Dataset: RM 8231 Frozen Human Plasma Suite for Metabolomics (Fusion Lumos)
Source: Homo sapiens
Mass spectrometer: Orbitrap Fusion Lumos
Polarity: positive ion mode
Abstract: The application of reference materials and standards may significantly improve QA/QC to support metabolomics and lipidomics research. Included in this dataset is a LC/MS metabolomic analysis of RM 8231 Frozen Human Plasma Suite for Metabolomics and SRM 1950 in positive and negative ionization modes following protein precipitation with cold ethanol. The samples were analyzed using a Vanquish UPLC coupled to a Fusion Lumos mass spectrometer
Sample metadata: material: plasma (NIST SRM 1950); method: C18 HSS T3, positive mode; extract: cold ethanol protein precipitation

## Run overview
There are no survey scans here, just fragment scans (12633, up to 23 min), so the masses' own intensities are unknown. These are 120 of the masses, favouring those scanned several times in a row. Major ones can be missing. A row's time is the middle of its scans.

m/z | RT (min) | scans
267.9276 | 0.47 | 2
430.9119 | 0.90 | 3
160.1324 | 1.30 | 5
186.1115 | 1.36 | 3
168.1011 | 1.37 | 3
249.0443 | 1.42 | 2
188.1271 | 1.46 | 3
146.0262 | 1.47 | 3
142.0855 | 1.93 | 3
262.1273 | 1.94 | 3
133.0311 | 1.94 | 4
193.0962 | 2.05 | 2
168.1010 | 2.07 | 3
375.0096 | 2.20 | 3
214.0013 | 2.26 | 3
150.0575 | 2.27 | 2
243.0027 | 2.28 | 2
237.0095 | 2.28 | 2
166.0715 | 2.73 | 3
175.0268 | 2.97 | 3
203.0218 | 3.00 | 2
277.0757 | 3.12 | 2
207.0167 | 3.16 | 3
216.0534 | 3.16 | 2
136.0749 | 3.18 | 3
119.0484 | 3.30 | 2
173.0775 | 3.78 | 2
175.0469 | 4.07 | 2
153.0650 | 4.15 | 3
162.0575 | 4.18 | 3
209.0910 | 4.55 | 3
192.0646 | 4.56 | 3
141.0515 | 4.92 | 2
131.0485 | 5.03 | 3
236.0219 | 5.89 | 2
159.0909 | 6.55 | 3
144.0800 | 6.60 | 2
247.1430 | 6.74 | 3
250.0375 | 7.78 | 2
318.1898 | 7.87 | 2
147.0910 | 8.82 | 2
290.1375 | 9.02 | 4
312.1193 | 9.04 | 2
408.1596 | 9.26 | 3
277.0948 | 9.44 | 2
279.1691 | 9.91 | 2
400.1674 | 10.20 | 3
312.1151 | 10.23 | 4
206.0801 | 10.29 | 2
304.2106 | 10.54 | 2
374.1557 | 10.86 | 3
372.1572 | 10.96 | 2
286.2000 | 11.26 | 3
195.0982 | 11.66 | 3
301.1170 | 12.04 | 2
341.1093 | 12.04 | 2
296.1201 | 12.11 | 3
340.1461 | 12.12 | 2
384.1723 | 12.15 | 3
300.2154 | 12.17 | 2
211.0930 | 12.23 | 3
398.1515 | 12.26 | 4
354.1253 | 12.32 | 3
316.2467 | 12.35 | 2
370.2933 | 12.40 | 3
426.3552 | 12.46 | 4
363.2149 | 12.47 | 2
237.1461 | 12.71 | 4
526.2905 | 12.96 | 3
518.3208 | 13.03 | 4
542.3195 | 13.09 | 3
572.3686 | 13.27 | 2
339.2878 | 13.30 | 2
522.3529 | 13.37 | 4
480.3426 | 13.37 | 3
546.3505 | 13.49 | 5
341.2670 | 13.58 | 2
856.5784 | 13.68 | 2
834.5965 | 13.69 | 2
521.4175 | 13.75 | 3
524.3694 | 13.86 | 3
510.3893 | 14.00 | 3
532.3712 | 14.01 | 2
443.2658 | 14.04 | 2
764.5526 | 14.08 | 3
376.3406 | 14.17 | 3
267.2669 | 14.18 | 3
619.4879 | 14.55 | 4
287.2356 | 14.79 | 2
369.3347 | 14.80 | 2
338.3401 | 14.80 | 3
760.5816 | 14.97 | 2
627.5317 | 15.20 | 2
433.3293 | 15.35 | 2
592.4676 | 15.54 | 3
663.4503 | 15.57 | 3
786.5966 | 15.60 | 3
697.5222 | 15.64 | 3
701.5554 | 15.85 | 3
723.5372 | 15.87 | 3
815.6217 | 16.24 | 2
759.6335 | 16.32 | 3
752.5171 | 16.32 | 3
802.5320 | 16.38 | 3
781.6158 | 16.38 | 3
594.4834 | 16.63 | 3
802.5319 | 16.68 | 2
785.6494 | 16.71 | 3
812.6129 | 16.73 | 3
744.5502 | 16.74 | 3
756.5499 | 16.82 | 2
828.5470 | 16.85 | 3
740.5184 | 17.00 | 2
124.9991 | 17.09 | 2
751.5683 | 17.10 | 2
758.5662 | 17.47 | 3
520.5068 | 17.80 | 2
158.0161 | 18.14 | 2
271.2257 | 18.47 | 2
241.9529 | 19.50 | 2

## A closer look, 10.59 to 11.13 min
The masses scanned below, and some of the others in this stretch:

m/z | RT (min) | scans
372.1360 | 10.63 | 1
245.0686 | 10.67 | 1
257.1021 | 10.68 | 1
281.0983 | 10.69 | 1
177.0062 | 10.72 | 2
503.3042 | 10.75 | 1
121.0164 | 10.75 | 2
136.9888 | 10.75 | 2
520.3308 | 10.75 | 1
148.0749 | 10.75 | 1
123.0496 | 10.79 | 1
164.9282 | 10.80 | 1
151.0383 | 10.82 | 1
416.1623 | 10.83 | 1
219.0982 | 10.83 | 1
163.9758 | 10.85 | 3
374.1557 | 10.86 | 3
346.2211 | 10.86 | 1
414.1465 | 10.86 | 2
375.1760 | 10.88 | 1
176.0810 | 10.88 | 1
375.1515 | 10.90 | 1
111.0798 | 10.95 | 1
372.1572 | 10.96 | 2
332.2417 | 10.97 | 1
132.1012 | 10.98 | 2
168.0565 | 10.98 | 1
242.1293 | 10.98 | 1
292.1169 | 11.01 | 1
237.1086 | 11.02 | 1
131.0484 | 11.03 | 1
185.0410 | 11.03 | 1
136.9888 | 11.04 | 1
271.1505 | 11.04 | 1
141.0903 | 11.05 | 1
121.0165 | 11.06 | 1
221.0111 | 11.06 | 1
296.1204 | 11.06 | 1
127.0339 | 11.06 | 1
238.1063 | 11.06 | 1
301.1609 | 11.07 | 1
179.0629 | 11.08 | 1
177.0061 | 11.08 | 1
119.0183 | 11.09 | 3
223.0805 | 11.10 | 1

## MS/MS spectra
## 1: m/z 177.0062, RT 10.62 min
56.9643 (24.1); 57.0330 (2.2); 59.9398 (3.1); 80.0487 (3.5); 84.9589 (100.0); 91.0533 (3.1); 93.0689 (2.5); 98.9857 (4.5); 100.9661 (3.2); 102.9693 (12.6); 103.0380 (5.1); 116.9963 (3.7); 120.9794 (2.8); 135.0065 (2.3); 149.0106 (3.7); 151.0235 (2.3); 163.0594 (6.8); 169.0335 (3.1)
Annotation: Probably not a sample metabolite as such: calcium adduct ion, CaC4H9O5+. Estimated probability 0.68.

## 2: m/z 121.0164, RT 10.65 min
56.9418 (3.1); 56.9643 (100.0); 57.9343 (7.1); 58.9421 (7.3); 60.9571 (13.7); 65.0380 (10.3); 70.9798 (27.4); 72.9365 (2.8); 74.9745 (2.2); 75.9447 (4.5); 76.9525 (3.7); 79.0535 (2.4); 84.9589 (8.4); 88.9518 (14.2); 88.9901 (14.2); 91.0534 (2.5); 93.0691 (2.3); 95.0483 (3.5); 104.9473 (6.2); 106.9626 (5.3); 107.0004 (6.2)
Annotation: Likely inorganic or metal-containing ion. Estimated probability 0.80.

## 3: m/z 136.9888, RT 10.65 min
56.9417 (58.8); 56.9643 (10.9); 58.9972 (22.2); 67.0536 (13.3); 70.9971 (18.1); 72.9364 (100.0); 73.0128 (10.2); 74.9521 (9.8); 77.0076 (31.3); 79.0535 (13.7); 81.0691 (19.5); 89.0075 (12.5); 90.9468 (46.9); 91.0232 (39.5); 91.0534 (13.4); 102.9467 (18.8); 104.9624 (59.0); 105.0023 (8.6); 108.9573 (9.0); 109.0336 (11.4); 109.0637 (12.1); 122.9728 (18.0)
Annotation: Probably not a sample metabolite as such: iron adduct ion, FeC2H9O3+. Estimated probability 0.97.

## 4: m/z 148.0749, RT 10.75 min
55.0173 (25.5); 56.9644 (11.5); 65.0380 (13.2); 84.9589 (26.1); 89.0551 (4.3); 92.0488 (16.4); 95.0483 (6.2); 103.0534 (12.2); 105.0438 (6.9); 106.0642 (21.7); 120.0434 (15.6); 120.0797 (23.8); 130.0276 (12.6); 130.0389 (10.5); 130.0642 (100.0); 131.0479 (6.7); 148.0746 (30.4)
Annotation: Composition C9H10NO+; not identified further. Estimated probability 1.00.
Annotated peaks: 55.0173 C3H3O+ loss of C6H7N | 65.0380 C5H5+ loss of C4H5NO | 92.0488 C6H6N+ loss of C3H4O | 95.0483 C6H7O+ loss of C3H3N | 103.0534 C8H7+ loss of CH3NO | 106.0642 C7H8N+ loss of C2H2O | 120.0434 C7H6NO+ loss of C2H4 | 120.0797 C8H10N+ loss of CO | 130.0642 C9H8N+ loss of H2O | 131.0479 C9H7O+ loss of NH3 | 148.0746 C9H10NO+ (precursor)

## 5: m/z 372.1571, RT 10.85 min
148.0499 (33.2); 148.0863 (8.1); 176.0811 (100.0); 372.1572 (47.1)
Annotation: C19H22ClN5O, seen as [M+H]+; assigned to Trazodone, O=c1n(CCCN2CCN(c3cccc(Cl)c3)CC2)nc2ccccn12. Estimated probability 1.00. Class: Diazinanes.
Annotated peaks: 148.0499 C7H6N3O+ (piece *Cn1nc2ccccn2c1=O) | 148.0863 C8H10N3+ | 176.0811 C9H10N3O+ (piece *CCCn1nc2ccccn2c1=O) | 372.1572 C19H23ClN5O+ (precursor)
Structure candidates for C19H22ClN5O [M+H]+, most likely first: Trazodone, O=c1n(CCCN2CCN(c3cccc(Cl)c3)CC2)nc2ccccn12 (1.00) | other (0.00)

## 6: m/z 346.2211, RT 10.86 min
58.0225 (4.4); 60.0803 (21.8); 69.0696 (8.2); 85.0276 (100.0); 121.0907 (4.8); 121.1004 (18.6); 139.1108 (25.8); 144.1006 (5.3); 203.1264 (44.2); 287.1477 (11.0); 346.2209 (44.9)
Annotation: Lipid: CAR 10:1;O2 (C17H31NO6, [M+H]+).
Annotated peaks: 60.0803 C3H10N+ | 69.0696 C5H9+ | 85.0276 C4H5O2+ | 121.1004 C9H13+ | 139.1108 C9H15O+ | 144.1006 C7H14NO2+ | 203.1264 C10H19O4+ loss of C7H13NO2 | 287.1477 C14H23O6+ loss of C3H9N | 346.2209 C17H32NO6+ (precursor)

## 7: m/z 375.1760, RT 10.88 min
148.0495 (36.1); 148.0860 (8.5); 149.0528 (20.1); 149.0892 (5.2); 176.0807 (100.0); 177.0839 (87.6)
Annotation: By mass alone: 148.0860 C8H10N3+. Candidate ion formulas, none certain: C17H23N6O4+ 0.46. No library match.

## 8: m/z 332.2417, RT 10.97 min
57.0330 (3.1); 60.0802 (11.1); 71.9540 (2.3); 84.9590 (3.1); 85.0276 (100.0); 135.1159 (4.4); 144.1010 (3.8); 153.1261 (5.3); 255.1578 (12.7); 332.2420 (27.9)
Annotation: Lipid: CAR 10:0;O (C17H33NO5, [M+H]+).
Annotated peaks: 60.0802 C3H10N+ | 85.0276 C4H5O2+ | 135.1159 C10H15+ | 153.1261 C10H17O+ loss of C7H17NO4 | 255.1578 C14H23O4+ | 332.2420 C17H34NO5+ (precursor)

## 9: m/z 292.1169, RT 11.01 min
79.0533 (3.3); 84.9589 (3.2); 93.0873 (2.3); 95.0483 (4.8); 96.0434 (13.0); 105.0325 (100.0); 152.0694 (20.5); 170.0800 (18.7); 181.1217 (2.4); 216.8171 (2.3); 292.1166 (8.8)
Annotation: Composition C15H18NO5+; not identified further. Estimated probability 1.00. Class: Benzene and substituted derivatives.
Annotated peaks: 95.0483 C6H7O+ loss of C9H11NO4 | 96.0434 C5H6NO+ loss of C10H12O4 | 105.0325 C7H5O+ loss of C8H13NO4 | 152.0694 C8H10NO2+ loss of C7H8O3 | 170.0800 C8H12NO3+ loss of C7H6O2 | 292.1166 C15H18NO5+ (precursor)

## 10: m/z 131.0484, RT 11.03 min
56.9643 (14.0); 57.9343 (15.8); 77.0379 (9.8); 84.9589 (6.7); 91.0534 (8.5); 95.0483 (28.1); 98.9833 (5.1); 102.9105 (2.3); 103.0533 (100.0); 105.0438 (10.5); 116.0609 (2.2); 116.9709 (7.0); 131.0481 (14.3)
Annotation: Composition C9H7O+; not identified further. Estimated probability 1.00.
Annotated peaks: 77.0379 C6H5+ loss of C3H2O | 103.0533 C8H7+ loss of CO | 131.0481 C9H7O+ (precursor)

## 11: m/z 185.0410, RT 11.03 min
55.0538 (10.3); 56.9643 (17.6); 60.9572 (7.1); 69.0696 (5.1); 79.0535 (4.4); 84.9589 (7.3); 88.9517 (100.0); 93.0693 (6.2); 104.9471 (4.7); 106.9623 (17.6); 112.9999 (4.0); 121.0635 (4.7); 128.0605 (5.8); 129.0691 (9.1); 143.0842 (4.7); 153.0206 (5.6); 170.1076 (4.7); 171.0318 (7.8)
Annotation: Ion formula probably C6H10NaO5+. The call may need more than this one scan. Some main peaks are unassigned, so the spectrum may be mixed.

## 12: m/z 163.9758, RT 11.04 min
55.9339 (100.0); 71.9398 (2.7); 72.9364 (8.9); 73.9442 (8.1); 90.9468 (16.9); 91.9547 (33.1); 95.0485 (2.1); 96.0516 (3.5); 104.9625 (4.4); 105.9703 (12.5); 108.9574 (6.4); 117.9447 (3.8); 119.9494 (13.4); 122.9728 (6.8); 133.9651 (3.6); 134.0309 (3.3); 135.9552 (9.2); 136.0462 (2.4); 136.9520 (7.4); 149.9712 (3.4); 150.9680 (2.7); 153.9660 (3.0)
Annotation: Likely inorganic or metal-containing ion. Estimated probability 0.80.

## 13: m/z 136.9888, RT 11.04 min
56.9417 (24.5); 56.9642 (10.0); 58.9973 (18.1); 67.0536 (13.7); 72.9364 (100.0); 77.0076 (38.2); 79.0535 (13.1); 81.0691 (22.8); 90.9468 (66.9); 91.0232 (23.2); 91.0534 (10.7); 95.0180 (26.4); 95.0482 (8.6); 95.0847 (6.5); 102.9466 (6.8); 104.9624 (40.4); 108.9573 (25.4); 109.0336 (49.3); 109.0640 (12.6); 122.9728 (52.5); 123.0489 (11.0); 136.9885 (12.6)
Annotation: Probably not a sample metabolite as such: iron adduct ion, FeC2H9O3+. Estimated probability 0.97.

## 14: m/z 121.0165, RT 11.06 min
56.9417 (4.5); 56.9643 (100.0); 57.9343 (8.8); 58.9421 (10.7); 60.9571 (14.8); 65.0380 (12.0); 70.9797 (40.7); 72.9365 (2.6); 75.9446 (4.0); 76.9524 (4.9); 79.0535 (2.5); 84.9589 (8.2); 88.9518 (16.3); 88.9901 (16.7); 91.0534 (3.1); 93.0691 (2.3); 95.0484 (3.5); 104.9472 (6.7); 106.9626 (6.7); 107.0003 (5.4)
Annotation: Probably not a sample metabolite as such: calcium adduct ion, CaC2H9O3+. Estimated probability 0.84.

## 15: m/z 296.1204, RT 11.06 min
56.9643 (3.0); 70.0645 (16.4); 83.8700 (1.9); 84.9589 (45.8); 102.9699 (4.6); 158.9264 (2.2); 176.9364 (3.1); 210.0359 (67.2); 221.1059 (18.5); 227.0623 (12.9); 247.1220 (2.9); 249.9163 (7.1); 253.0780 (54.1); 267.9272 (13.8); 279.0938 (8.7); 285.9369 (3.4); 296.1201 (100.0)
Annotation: c1ccc2c(c1)N=C(N1CCNCC1)c1ccccc1S2 or a close isomer (C17H17N3S, [M+H]+). Estimated probability 0.95. Class: Benzothiazepines.
Annotated peaks: 70.0645 C4H8N+ | 210.0359 C13H8NS+ loss of C4H10N2 | 221.1059 C15H13N2+ loss of C2H5NS | 227.0623 C13H11N2S+ loss of C4H7N | 247.1220 C17H15N2+ loss of H3NS | 253.0780 C15H13N2S+ loss of C2H5N | 279.0938 C17H15N2S+ loss of NH3 | 296.1201 C17H18N3S+ (precursor)
Structure candidates for C17H17N3S [M+H]+, most likely first: c1ccc2c(c1)N=C(N1CCNCC1)c1ccccc1S2 (0.47) | other (0.53)

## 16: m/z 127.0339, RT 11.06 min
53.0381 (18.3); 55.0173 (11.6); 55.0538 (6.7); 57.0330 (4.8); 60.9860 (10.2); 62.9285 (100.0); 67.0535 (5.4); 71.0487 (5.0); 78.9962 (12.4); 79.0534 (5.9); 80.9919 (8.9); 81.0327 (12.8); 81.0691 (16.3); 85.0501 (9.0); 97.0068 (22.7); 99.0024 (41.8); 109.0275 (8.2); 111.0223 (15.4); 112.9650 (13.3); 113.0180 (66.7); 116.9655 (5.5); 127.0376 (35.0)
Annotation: Mass differences fit C2H4 to 99.0024. By mass alone: 53.0381 C4H5+. Formula: undetermined. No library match.

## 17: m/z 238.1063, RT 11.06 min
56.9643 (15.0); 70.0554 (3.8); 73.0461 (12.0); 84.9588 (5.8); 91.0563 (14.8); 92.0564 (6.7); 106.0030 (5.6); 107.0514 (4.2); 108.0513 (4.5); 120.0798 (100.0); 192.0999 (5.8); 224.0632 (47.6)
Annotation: Ion C12H16NO4+, likely [M+H]+ of C12H15NO4; structure open. Estimated probability 0.99. Class: Carboxylic acids and derivatives.
Annotated peaks: 120.0798 C8H10N+ loss of C4H6O4 | 192.0999 C11H14NO2+ loss of CH2O2
Structure candidates for C12H15NO4 [M+H]+, most likely first: N-lactoyl-phenylalanine, CC(O)C(=O)NC(Cc1ccccc1)C(=O)O (0.18) | other (0.82)

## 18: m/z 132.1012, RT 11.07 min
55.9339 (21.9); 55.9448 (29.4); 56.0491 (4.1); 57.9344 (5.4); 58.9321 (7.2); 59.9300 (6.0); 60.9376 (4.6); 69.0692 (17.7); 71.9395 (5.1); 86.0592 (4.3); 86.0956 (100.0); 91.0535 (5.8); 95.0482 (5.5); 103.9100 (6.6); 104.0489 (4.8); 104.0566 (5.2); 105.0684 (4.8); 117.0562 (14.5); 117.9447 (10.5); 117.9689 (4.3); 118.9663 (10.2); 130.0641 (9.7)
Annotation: [M+H]+ of C6H13NO2; a weak lead is Isoleucine, CCC(C)C(N)C(=O)O or something close to it. Estimated probability 0.52. Class: Carboxylic acids and derivatives.
Annotated peaks: 56.0491 C3H6N+ loss of C3H8O2 | 69.0692 C5H9+ loss of CH5NO2 | 86.0592 C4H8NO+ loss of C2H6O | 86.0956 C5H12N+ loss of CH2O2

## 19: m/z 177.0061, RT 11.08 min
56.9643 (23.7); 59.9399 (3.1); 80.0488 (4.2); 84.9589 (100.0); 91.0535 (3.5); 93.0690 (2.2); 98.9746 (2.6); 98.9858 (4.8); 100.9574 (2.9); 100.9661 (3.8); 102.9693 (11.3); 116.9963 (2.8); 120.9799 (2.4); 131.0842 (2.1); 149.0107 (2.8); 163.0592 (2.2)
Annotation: Probably not a sample metabolite as such: calcium adduct ion, CaC4H9O5+. Estimated probability 0.90.

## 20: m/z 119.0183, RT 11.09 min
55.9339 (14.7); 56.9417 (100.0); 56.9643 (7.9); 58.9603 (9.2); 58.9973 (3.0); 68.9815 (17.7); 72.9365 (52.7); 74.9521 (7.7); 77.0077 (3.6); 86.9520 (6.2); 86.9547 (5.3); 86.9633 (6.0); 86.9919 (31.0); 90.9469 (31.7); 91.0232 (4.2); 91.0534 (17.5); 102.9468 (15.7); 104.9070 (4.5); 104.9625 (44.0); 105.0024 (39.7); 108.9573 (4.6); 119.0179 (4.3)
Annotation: Likely inorganic or metal-containing ion. Estimated probability 0.80.

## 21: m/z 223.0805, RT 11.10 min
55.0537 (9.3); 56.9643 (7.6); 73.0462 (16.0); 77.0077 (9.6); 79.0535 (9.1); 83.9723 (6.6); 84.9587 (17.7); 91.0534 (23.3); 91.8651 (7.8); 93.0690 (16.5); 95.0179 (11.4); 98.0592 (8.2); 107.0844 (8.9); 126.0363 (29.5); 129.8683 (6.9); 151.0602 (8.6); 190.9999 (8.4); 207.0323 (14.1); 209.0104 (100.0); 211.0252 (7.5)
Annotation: By mass alone: 151.0602 C6H7N4O+, 98.0592 C5H8NO+, 55.0537 C4H7+. Formula: undetermined. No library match.

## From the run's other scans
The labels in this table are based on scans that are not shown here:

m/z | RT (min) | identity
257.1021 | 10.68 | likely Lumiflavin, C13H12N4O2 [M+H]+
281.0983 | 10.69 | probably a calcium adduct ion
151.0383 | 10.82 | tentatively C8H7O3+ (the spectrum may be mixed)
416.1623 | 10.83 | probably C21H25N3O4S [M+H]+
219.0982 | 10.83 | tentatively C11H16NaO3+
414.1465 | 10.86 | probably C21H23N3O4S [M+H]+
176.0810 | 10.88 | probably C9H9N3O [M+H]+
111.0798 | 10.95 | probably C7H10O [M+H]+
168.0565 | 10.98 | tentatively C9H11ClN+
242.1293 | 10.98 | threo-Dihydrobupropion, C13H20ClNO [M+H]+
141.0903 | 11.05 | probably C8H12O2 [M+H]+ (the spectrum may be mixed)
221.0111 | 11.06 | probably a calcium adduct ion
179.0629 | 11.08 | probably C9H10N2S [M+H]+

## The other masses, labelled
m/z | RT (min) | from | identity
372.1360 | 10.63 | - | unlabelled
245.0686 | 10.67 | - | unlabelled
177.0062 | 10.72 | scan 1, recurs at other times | probably a calcium adduct ion (perhaps background, or a peak's tail)
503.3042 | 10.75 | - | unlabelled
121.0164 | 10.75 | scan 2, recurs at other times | probably an inorganic or metal-containing ion (perhaps background, or a peak's tail)
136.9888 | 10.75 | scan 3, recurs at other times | probably an iron adduct ion (perhaps background, or a peak's tail)
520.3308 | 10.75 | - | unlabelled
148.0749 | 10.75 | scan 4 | C9H10NO+
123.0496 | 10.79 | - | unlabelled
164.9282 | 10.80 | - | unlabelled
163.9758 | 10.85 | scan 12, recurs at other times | probably an inorganic or metal-containing ion (perhaps background, or a peak's tail)
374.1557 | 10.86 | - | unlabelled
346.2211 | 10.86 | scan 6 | CAR 10:1;O2, C17H31NO6 [M+H]+
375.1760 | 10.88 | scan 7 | unlabelled
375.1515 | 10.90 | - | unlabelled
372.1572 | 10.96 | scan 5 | Trazodone, C19H22ClN5O [M+H]+
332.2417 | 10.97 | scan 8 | CAR 10:0;O, C17H33NO5 [M+H]+
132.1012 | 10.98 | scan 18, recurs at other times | tentatively Isoleucine or an isomer, C6H13NO2 [M+H]+ (perhaps background, or a peak's tail)
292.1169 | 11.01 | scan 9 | C15H18NO5+
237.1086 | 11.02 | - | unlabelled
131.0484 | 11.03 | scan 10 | C9H7O+
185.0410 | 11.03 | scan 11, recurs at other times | tentatively C6H10NaO5+ (the spectrum may be mixed) (perhaps background, or a peak's tail)
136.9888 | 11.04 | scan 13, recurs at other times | probably an iron adduct ion (perhaps background, or a peak's tail)
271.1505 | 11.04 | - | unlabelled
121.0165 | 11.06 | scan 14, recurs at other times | probably a calcium adduct ion (perhaps background, or a peak's tail)
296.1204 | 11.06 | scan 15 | c1ccc2c(c1)N=C(N1CCNCC1)c1ccccc1S2 or an isomer, C17H17N3S [M+H]+
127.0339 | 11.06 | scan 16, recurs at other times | unlabelled (perhaps background, or a peak's tail)
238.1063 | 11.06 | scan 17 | probably C12H15NO4 [M+H]+
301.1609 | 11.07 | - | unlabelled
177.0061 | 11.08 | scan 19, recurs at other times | probably a calcium adduct ion (perhaps background, or a peak's tail)
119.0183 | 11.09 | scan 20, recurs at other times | probably an inorganic or metal-containing ion (perhaps background, or a peak's tail)
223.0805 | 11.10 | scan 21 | unlabelled